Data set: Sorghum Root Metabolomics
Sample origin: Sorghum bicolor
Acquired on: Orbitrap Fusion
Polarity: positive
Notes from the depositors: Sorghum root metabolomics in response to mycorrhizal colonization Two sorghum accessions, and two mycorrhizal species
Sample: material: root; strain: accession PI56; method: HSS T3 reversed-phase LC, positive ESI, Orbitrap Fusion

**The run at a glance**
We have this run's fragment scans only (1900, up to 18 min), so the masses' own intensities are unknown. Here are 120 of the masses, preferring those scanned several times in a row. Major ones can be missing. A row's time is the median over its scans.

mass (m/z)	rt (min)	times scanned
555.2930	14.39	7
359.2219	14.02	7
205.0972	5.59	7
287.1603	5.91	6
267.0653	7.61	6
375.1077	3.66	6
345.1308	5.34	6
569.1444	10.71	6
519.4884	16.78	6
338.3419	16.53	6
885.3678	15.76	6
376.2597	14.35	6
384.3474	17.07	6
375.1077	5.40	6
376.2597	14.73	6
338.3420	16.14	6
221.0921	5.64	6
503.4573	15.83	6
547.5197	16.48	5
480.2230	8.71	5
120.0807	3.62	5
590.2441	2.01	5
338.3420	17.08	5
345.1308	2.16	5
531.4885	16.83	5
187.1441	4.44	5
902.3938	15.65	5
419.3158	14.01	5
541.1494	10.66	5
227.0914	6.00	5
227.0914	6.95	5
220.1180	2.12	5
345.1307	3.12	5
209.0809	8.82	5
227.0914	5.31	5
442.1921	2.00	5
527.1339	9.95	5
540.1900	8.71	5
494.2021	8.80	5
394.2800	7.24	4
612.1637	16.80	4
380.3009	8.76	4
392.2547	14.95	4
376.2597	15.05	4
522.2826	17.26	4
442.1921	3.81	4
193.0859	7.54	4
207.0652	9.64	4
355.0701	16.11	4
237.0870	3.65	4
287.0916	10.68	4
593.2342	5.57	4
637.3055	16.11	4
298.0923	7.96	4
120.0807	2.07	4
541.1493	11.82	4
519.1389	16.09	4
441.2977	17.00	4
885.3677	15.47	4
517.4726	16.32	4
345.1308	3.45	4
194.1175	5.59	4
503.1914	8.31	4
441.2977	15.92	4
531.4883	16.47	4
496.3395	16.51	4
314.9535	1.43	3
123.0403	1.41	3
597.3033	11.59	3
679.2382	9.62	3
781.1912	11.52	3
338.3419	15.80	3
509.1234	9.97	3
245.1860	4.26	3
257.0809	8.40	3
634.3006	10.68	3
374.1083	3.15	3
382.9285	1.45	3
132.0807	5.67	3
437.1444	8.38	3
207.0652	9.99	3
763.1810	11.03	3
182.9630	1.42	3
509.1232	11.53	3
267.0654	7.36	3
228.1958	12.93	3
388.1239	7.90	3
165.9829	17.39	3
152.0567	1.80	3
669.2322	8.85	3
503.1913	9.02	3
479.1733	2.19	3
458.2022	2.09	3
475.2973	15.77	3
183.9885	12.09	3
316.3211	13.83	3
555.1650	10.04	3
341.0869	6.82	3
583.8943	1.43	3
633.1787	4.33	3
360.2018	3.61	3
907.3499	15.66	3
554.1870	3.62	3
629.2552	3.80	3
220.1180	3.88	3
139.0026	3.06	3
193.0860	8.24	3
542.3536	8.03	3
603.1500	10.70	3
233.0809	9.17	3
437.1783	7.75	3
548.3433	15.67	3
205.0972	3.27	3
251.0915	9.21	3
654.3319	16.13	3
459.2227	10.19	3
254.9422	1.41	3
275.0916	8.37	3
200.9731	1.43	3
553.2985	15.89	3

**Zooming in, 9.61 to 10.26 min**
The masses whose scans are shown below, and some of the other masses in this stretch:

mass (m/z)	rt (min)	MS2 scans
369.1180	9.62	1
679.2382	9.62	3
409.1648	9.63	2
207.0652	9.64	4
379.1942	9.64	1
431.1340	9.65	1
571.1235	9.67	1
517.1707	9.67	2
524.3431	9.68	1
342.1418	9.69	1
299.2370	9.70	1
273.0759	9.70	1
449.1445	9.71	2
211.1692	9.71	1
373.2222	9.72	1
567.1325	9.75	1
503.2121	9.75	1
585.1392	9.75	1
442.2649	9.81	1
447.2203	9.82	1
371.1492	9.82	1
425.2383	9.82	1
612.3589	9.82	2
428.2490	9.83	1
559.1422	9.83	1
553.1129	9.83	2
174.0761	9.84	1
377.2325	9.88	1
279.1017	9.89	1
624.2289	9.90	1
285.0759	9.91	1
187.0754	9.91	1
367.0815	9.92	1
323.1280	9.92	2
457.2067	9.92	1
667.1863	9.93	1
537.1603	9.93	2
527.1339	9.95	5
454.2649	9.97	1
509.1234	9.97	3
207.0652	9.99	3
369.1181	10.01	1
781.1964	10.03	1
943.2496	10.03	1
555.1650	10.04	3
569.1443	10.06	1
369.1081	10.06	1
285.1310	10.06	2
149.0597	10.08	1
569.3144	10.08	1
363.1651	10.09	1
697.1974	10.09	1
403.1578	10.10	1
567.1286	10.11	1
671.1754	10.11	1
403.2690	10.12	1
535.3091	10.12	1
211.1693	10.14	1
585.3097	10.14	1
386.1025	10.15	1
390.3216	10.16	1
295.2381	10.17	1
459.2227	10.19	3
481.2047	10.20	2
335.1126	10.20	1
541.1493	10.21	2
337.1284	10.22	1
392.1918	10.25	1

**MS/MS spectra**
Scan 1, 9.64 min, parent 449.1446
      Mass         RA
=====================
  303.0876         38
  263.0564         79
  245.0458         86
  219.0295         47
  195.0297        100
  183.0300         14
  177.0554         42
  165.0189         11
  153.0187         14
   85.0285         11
Ion formula C22H25O10+; adduct and structure open. A better scan would help confirm this.

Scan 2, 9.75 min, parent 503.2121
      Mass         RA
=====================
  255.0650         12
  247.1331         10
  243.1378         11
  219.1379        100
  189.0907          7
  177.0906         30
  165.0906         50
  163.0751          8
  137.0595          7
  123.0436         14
Tentative composition C23H35O12+. Estimated probability 0.66.
Fragment ions:
  123.0436 C7H7O2+
  137.0595 C8H9O2+
  163.0751 C10H11O2+
  165.0906 C10H13O2+
  177.0906 C11H13O2+
  189.0907 C12H13O2+
  219.1379 C14H19O2+
  243.1378 C16H19O2+
  247.1331 C15H19O3+
  255.0650 C15H11O4+

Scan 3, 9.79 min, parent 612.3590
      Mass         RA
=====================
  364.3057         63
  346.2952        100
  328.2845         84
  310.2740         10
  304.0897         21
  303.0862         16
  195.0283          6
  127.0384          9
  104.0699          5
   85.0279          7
Likely formula C28H53NO13 ([M+H]+, ion C28H54NO13+). Estimated probability 0.84.
Fragment ions:
  85.0279 C4H5O2+
  104.0699 C4H10NO2+
  127.0384 C6H7O3+
  195.0283 C9H7O5+
  303.0862 C16H15O6+
  310.2740 C19H36NO2+
  328.2845 C19H38NO3+
  346.2952 C19H40NO4+
  364.3057 C19H42NO5+

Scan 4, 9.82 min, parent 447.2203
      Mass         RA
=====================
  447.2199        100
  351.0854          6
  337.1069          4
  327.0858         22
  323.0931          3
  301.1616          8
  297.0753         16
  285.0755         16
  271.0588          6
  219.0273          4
Tentative composition C19H36NaO10+.

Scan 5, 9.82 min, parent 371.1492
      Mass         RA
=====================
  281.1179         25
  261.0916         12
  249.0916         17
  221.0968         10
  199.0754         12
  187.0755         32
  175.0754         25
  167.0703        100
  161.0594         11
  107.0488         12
Tentative composition C21H23O6+. Estimated probability 0.88.
Fragment ions:
  107.0488 C7H7O+
  161.0594 C10H9O2+
  167.0703 C9H11O3+
  175.0754 C11H11O2+ (C10H12O4 lost)
  187.0755 C12H11O2+ (C9H12O4 lost)
  199.0754 C13H11O2+ (C8H12O4 lost)
Structure candidates for C21H24O7 [M+H-H2O]+, most likely first:
  0.20 Simulanol, COc1cc(C2Oc3c(OC)cc(C=CCO)cc3C2CO)cc(OC)c1O
  0.80 something else

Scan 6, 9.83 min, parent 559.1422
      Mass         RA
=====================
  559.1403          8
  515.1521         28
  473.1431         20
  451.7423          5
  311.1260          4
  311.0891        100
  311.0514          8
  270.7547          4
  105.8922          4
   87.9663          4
Likely formula C25H28O13 ([M+Na]+, ion C25H28NaO13+).

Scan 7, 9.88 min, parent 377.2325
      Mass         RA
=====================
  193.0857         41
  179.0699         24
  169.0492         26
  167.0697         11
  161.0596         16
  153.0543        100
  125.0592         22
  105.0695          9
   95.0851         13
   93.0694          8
Likely formula C22H32O5 ([M+H]+, ion C22H33O5+). Estimated probability 0.79.
Fragment ions:
  93.0694 C7H9+
  95.0851 C7H11+
  105.0695 C8H9+
  125.0592 C7H9O2+
  153.0543 C8H9O3+
  161.0596 C10H9O2+
  167.0697 C9H11O3+
  169.0492 C8H9O4+
  179.0699 C10H11O3+ (C12H22O2 lost)
  193.0857 C11H13O3+ (C11H20O2 lost)

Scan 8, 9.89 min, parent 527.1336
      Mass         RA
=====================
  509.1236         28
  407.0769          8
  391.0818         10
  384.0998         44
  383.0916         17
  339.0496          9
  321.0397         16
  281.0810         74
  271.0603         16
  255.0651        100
Likely formula C30H22O9 ([M+H]+, ion C30H23O9+). Estimated probability 0.72.
Fragment ions:
  255.0651 C15H11O4+
  271.0603 C15H11O5+
  281.0810 C17H13O4+
  339.0496 C18H11O7+ (C12H12O2 lost)

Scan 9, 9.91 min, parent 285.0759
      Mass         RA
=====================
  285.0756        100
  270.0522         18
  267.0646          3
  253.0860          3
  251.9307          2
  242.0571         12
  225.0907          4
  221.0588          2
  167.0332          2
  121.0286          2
Tentatively Acacetin, COc1ccc(-c2cc(=O)c3c(O)cc(O)cc3o2)cc1 or a related isomer (C16H12O5, [M+H]+). Estimated probability 0.51.
Fragment ions:
  121.0286 C7H5O2+ (C9H8O3 lost)
  167.0332 C8H7O4+ (C8H6O lost)
  221.0588 C15H9O2+ (CH2O2 + H2O lost)
  242.0571 C14H10O4+•
  267.0646 C16H11O4+ (H2O lost)
  270.0522 C15H10O5+•
  285.0756 C16H13O5+ precursor
Structure candidates for C16H12O5 [M+H]+, most likely first:
  0.20 Acacetin, COc1ccc(-c2cc(=O)c3c(O)cc(O)cc3o2)cc1
  0.08 Genkwanin, COc1cc(O)c2c(=O)cc(-c3ccc(O)cc3)oc2c1
  0.72 something else

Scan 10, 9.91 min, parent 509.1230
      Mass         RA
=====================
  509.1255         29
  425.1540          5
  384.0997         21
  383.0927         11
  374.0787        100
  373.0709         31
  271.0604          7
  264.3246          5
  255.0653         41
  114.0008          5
Elutes with scan 8, and together they fit one molecule, C30H22O9, as [M+H]+ there and [M+H-H2O]+ here. That would make the ion C30H21O8+.

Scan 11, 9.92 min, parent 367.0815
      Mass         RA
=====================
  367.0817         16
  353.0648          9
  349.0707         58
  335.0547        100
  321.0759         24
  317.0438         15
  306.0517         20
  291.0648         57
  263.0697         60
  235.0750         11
Likely formula C20H14O7 ([M+H]+, ion C20H15O7+). Estimated probability 0.90.
Fragment ions:
  235.0750 C16H11O2+ (C4H4O5 lost)
  263.0697 C17H11O3+ (C3H4O4 lost)
  291.0648 C18H11O4+ (C2H4O3 lost)
  306.0517 C18H10O5+•
  335.0547 C19H11O6+ (CH4O lost)
  353.0648 C19H13O7+ (CH2 lost)
  367.0817 C20H15O7+ precursor

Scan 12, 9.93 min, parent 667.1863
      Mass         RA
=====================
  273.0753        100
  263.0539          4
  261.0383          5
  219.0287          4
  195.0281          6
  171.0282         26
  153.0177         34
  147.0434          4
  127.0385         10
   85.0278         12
Tentatively 6''-O-Malonylnaringin, CC1OC(OC2C(Oc3cc(O)c4c(c3)OC(c3ccc(O)cc3)CC4=O)OC(COC(=O)CC(=O)O)C(O)C2O)C(O)C(O)C1O or a related isomer (C30H34O17, [M+H]+). Estimated probability 0.54.
Fragment ions:
  85.0278 C4H5O2+
  127.0385 C6H7O3+
  147.0434 C9H7O2+
  153.0177 C7H5O4+
  171.0282 C7H7O5+
  195.0281 C9H7O5+
  261.0383 C13H9O6+
  273.0753 C15H13O5+

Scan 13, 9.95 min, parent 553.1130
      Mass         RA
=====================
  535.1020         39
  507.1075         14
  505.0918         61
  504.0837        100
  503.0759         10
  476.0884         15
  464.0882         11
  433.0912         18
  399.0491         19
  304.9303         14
Likely formula C31H20O10 ([M+H]+, ion C31H21O10+). Estimated probability 0.90.
Fragment ions:
  433.0912 C24H17O8+ (C7H4O2 lost)
  464.0882 C28H16O7+•
  476.0884 C29H16O7+•
  504.0837 C30H16O8+•
  507.1075 C30H19O8+ (CH2O2 lost)
  535.1020 C31H19O9+ (H2O lost)

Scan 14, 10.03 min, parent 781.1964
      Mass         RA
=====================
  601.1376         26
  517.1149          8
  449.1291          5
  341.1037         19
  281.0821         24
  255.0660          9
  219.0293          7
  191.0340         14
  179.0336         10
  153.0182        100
Tentative composition C38H37O18+. Estimated probability 0.69.
Fragment ions:
  153.0182 C7H5O4+
  179.0336 C9H7O4+
  191.0340 C10H7O4+
  601.1376 C25H29O17+ (C13H8O lost)

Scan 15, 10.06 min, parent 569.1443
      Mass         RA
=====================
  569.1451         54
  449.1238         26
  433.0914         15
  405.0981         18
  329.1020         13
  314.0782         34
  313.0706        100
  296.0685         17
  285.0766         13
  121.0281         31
Likely formula C32H24O10 ([M+H]+, ion C32H25O10+). Estimated probability 0.71.
Fragment ions:
  121.0281 C7H5O2+
  313.0706 C17H13O6+
  314.0782 C17H14O6+•
  433.0914 C24H17O8+ (C8H8O2 lost)
  569.1451 C32H25O10+ precursor

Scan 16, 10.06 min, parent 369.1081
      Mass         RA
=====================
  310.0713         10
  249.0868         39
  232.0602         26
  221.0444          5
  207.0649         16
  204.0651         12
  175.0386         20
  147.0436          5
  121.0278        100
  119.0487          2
Best formula C19H16N2O6 as [M+H]+; not identified further.
Fragment ions:
  121.0278 C7H5O2+
  147.0436 C9H7O2+
  175.0386 C10H7O3+ (C9H10N2O3 lost)
  204.0651 C11H10NO3+ (C8H7NO3 lost)
  207.0649 C11H11O4+ (C8H6N2O2 lost)
  221.0444 C11H9O5+ (C8H8N2O lost)
  232.0602 C12H10NO4+ (C7H7NO2 lost)
  249.0868 C12H13N2O4+ (C7H4O2 lost)

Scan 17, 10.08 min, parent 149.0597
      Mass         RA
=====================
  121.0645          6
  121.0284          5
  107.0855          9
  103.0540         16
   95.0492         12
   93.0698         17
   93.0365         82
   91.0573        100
Likely formula C9H8O2 ([M+H]+, ion C9H9O2+). Some main peaks are unassigned, so the spectrum may be mixed.

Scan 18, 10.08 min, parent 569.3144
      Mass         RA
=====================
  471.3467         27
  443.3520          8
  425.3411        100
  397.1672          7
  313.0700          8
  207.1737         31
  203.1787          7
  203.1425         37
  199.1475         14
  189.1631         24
Likely formula C30H48O8S ([M+H]+, ion C30H49O8S+). Estimated probability 0.88.
Fragment ions:
  189.1631 C14H21+
  199.1475 C15H19+
  203.1425 C14H19O+
  203.1787 C15H23+
  207.1737 C14H23O+
  397.1672 C20H29O6S+ (C10H20O2 lost)
  425.3411 C29H45O2+ (CH4O6S lost)
  471.3467 C30H47O4+ (H2O4S lost)

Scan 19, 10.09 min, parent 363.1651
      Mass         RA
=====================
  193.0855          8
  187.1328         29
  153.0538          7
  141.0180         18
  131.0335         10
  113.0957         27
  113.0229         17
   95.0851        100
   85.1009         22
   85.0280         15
Ion formula C16H27O9+; adduct and structure open. Estimated probability 1.00.
Fragment ions:
  85.0280 C4H5O2+
  85.1009 C6H13+
  95.0851 C7H11+
  113.0229 C5H5O3+
  113.0957 C7H13O+
  131.0335 C5H7O4+
  141.0180 C6H5O4+
  153.0538 C8H9O3+
  187.1328 C10H19O3+ (C6H8O6 lost)
  193.0855 C11H13O3+

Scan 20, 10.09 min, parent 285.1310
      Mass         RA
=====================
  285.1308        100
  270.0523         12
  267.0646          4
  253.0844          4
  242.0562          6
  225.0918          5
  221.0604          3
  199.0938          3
Ion formula C12H22NaO6+; adduct and structure open. Another ion of the same compound would help confirm this.

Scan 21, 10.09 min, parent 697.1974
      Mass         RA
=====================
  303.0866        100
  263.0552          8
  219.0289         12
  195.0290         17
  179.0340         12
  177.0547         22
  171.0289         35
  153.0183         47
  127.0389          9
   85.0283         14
Ion formula C31H37O18+; adduct and structure open. Estimated probability 0.99. Likely class: Flavonoids.
Fragment ions:
  85.0283 C4H5O2+
  127.0389 C6H7O3+
  153.0183 C7H5O4+
  171.0289 C7H7O5+
  177.0547 C10H9O3+
  179.0340 C9H7O4+
  195.0290 C9H7O5+
  219.0289 C11H7O5+
  263.0552 C13H11O6+

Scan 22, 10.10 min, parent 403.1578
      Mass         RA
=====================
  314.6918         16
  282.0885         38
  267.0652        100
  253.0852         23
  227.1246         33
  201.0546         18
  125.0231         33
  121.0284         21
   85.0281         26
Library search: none. Formula: undetermined. Mass differences fit C6H8O6 to 227.1246. By mass alone: 125.0231 C6H5O3+, 85.0281 C4H5O2+.

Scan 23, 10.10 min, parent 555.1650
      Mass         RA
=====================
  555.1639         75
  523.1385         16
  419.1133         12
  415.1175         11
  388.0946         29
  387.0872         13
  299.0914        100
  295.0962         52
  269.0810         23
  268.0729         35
Formula C23H28FN4O9P ([M+H]+), rings plus double bonds: 12. No structure assigned.
Fragment ions:
  388.0946 C16H20FNO7P+ (C7H9N3O2 lost)
  523.1385 C22H25FN4O8P+ (CH4O lost)
  555.1639 C23H29FN4O9P+ precursor

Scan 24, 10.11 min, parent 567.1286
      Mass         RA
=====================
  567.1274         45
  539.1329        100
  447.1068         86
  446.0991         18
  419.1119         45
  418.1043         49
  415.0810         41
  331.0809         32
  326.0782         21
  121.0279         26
Likely formula C32H22O10 ([M+H]+, ion C32H23O10+). Estimated probability 0.75.
Fragment ions:
  121.0279 C7H5O2+
  326.0782 C18H14O6+•
  331.0809 C17H15O7+
  415.0810 C24H15O7+ (C8H8O3 lost)
  418.1043 C24H18O7+•
  419.1119 C24H19O7+ (C8H4O3 lost)
  446.0991 C25H18O8+•
  447.1068 C25H19O8+ (C7H4O2 lost)
  539.1329 C31H23O9+ (CO lost)
  567.1274 C32H23O10+ precursor

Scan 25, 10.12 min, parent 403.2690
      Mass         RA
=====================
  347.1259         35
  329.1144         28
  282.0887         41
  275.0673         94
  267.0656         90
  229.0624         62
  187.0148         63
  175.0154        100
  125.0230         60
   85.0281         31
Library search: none. Formula: undetermined. By mass alone: 125.0230 C6H5O3+, 85.0281 C4H5O2+.

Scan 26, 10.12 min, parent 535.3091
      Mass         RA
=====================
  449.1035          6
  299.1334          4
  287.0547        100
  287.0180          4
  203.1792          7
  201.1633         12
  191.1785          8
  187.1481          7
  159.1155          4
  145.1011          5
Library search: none. Ranked ion formulas (unconfirmed): C24H48NaO11+ 0.58. The first would be C24H48O11 as [M+Na]+. If C24H48NaO11+: assigned ions: 299.1334 C11H23O9+, 203.1792 C15H23+, 201.1633 C15H21+, 191.1785 C14H23+, 187.1481 C14H19+, 145.1011 C11H13+.

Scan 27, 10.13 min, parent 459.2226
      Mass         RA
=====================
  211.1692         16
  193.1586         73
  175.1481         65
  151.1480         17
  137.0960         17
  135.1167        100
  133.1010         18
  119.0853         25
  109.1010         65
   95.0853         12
Tentatively CC1=CC(=O)CC(C)(C)C1CCC(C)OC1OC(COC(=O)CC(=O)O)C(O)C(O)C1O or a related isomer (C22H34O10, [M+H]+). Estimated probability 0.69. Likely class: Fatty Acyls.
Fragment ions:
  95.0853 C7H11+
  109.1010 C8H13+
  119.0853 C9H11+
  133.1010 C10H13+
  135.1167 C10H15+
  137.0960 C9H13O+
  151.1480 C11H19+
  175.1481 C13H19+
  193.1586 C13H21O+
  211.1692 C13H23O2+

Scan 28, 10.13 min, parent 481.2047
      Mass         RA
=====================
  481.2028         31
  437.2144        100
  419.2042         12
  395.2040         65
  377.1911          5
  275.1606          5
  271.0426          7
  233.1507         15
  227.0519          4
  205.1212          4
Appears at about the same time as scan 27, and together they fit one molecule, C22H34O10, as [M+H]+ there and [M+Na]+ here. So this ion is probably C22H34NaO10+.
Fragment ions:
  233.1507 C13H22NaO2+
  271.0426 C9H12NaO8+
  275.1606 C15H24NaO3+
  395.2040 C19H32NaO7+ (C3H2O3 lost)
  437.2144 C21H34NaO8+ (CO2 lost)
  481.2028 C22H34NaO10+ precursor
Structure candidates for C22H34O10 [M+Na]+, most likely first:
  0.35 CC1=CC(=O)CC(C)(C)C1CCC(C)OC1OC(COC(=O)CC(=O)O)C(O)C(O)C1O
  0.65 something else

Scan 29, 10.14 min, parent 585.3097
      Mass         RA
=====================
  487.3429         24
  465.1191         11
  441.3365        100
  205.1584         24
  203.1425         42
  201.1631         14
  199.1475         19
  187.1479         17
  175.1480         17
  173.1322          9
Likely formula C30H48O9S ([M+H]+, ion C30H49O9S+).

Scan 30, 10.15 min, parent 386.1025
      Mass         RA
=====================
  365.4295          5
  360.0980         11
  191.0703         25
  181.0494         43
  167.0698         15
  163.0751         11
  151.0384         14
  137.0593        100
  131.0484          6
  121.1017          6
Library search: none. Formula: undetermined. By mass alone: 167.0698 C9H11O3+, 137.0593 C8H9O2+, 131.0484 C9H7O+.

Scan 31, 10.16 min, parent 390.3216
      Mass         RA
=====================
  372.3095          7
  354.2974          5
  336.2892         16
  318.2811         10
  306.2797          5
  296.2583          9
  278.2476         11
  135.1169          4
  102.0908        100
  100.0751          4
Likely formula C21H43NO5 ([M+H]+, ion C21H44NO5+). Estimated probability 0.81.
Fragment ions:
  100.0751 C5H10NO+
  102.0908 C5H12NO+
  135.1169 C10H15+
  278.2476 C18H32NO+
  296.2583 C18H34NO2+
  336.2892 C21H38NO2+ (3 H2O lost)
  372.3095 C21H42NO4+ (H2O lost)

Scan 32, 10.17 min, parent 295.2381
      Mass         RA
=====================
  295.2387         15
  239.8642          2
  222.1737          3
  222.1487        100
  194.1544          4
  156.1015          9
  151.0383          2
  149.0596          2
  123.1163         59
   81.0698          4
Likely formula C17H30N2O2 ([M+H]+, ion C17H31N2O2+). Estimated probability 0.99.
Fragment ions:
  81.0698 C6H9+
  123.1163 C9H15+ (C8H16N2O2 lost)
  156.1015 C8H14NO2+ (C9H17N lost)
  222.1487 C13H20NO2+ (C4H11N lost)
  295.2387 C17H31N2O2+ precursor
Structure candidates for C17H30N2O2 [M+H]+, most likely first:
  0.07 CC1(C)CC(N2C(=O)CC(C(C)(C)C)C2=O)CC(C)(C)N1
  0.05 CCC(C)C1CC(=O)N(C2CC(C)(C)NC(C)(C)C2)C1=O
  0.04 CCCCC1CC(=O)N(C2CC(C)(C)NC(C)(C)C2)C1=O
  0.03 CC(C)CC1CC(=O)N(C2CC(C)(C)NC(C)(C)C2)C1=O
  0.81 something else

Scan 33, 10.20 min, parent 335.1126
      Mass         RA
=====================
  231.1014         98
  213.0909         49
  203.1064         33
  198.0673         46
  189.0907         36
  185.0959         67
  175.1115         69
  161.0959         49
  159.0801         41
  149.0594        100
Likely formula C17H18O7 ([M+H]+, ion C17H19O7+). Estimated probability 0.92.
Fragment ions:
  149.0594 C9H9O2+ (C8H10O5 lost)
  159.0801 C11H11O+ (C6H8O6 lost)
  161.0959 C11H13O+ (C6H6O6 lost)
  175.1115 C12H15O+ (C5H4O6 lost)
  185.0959 C13H13O+ (C4H6O6 lost)
  189.0907 C12H13O2+ (C5H6O5 lost)
  198.0673 C13H10O2+•
  203.1064 C13H15O2+ (C4H4O5 lost)
  213.0909 C14H13O2+ (C3H6O5 lost)
  231.1014 C14H15O3+ (C3H4O4 lost)

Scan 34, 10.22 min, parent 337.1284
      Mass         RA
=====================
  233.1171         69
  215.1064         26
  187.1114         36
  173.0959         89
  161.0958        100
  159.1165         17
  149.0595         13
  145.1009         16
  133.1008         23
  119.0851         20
Likely formula C17H20O7 ([M+H]+, ion C17H21O7+). Estimated probability 0.96.
Fragment ions:
  119.0851 C9H11+
  133.1008 C10H13+
  145.1009 C11H13+ (C6H8O7 lost)
  149.0595 C9H9O2+ (C8H12O5 lost)
  159.1165 C12H15+ (C5H6O7 lost)
  161.0958 C11H13O+ (C6H8O6 lost)
  173.0959 C12H13O+ (C5H8O6 lost)
  187.1114 C13H15O+ (C4H6O6 lost)
  215.1064 C14H15O2+ (C3H6O5 lost)
  233.1171 C14H17O3+ (C3H4O4 lost)

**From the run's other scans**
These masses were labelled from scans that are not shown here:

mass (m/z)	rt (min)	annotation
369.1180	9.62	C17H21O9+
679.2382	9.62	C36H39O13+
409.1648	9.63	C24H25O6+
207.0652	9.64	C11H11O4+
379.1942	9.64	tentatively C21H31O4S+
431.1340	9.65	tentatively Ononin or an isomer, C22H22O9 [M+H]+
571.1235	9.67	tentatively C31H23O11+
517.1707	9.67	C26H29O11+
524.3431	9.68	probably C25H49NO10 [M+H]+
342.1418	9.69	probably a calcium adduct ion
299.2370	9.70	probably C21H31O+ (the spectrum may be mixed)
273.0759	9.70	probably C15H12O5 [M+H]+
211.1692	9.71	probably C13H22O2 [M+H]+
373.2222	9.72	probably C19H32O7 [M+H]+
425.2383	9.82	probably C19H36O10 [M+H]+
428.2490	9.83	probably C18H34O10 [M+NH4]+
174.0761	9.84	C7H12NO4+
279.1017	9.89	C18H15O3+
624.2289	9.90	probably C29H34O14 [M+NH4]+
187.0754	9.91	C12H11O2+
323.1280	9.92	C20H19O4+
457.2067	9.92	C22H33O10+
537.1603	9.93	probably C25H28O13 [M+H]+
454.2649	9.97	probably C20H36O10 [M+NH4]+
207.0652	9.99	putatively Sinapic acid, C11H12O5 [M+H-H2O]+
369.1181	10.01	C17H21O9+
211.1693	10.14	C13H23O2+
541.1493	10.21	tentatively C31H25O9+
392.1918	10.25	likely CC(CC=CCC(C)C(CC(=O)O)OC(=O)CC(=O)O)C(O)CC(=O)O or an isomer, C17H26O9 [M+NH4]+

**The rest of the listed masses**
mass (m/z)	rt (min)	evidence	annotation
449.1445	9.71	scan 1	probably C22H25O10+
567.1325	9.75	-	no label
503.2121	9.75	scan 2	tentatively C23H35O12+
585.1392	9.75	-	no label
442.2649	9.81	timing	probably [M+NH4]+ of the molecule that gives 425.2383 (C19H36O10)
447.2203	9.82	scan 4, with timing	probably [M+Na]+ of the molecule that gives 425.2383 (C19H36O10)
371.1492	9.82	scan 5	tentatively C21H23O6+
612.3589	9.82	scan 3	probably C28H53NO13 [M+H]+
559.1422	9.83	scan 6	probably C25H28O13 [M+Na]+
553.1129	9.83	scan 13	probably C31H20O10 [M+H]+
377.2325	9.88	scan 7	probably C22H32O5 [M+H]+
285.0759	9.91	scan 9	tentatively Acacetin or an isomer, C16H12O5 [M+H]+
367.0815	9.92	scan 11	probably C20H14O7 [M+H]+
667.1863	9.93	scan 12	tentatively 6''-O-Malonylnaringin or an isomer, C30H34O17 [M+H]+
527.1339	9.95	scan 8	probably C30H22O9 [M+H]+
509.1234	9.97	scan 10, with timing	probably [M+H-H2O]+ of the molecule that gives 527.1339 (C30H22O9)
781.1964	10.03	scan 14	tentatively C38H37O18+
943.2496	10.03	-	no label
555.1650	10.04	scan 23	probably C23H28FN4O9P [M+H]+
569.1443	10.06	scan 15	probably C32H24O10 [M+H]+
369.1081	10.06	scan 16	probably C19H16N2O6 [M+H]+
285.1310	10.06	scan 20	probably C12H22NaO6+
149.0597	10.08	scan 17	probably C9H8O2 [M+H]+ (the spectrum may be mixed)
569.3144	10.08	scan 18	probably C30H48O8S [M+H]+
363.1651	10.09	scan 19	C16H27O9+
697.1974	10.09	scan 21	C31H37O18+
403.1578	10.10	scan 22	no label
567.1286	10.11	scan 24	probably C32H22O10 [M+H]+
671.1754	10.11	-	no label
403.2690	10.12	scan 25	no label
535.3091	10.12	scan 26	no label
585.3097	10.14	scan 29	probably C30H48O9S [M+H]+
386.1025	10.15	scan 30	no label
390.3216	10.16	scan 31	probably C21H43NO5 [M+H]+
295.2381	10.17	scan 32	probably C17H30N2O2 [M+H]+
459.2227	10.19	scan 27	tentatively CC1=CC(=O)CC(C)(C)C1CCC(C)OC1OC(COC(=O)CC(=O)O)C(O)C(O)C1O or an isomer, C22H34O10 [M+H]+
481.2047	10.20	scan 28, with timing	probably [M+Na]+ of the molecule that gives 459.2227 (C22H34O10)
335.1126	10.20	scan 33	probably C17H18O7 [M+H]+
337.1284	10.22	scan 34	probably C17H20O7 [M+H]+

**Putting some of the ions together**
- At 9.82 min, 3 masses probably come from one molecule, C19H36O10: 425.2383 [M+H]+, 447.2203 [M+Na]+ and 442.2649 [M+NH4]+.
- At 9.95 min, 2 masses probably come from one molecule, C30H22O9: 527.1339 [M+H]+ and 509.1234 [M+H-H2O]+.
- At 10.19 min, 2 masses probably come from one molecule, tentatively CC1=CC(=O)CC(C)(C)C1CCC(C)OC1OC(COC(=O)CC(=O)O)C(O)C(O)C1O or an isomer (C22H34O10): 459.2227 [M+H]+ and 481.2047 [M+Na]+.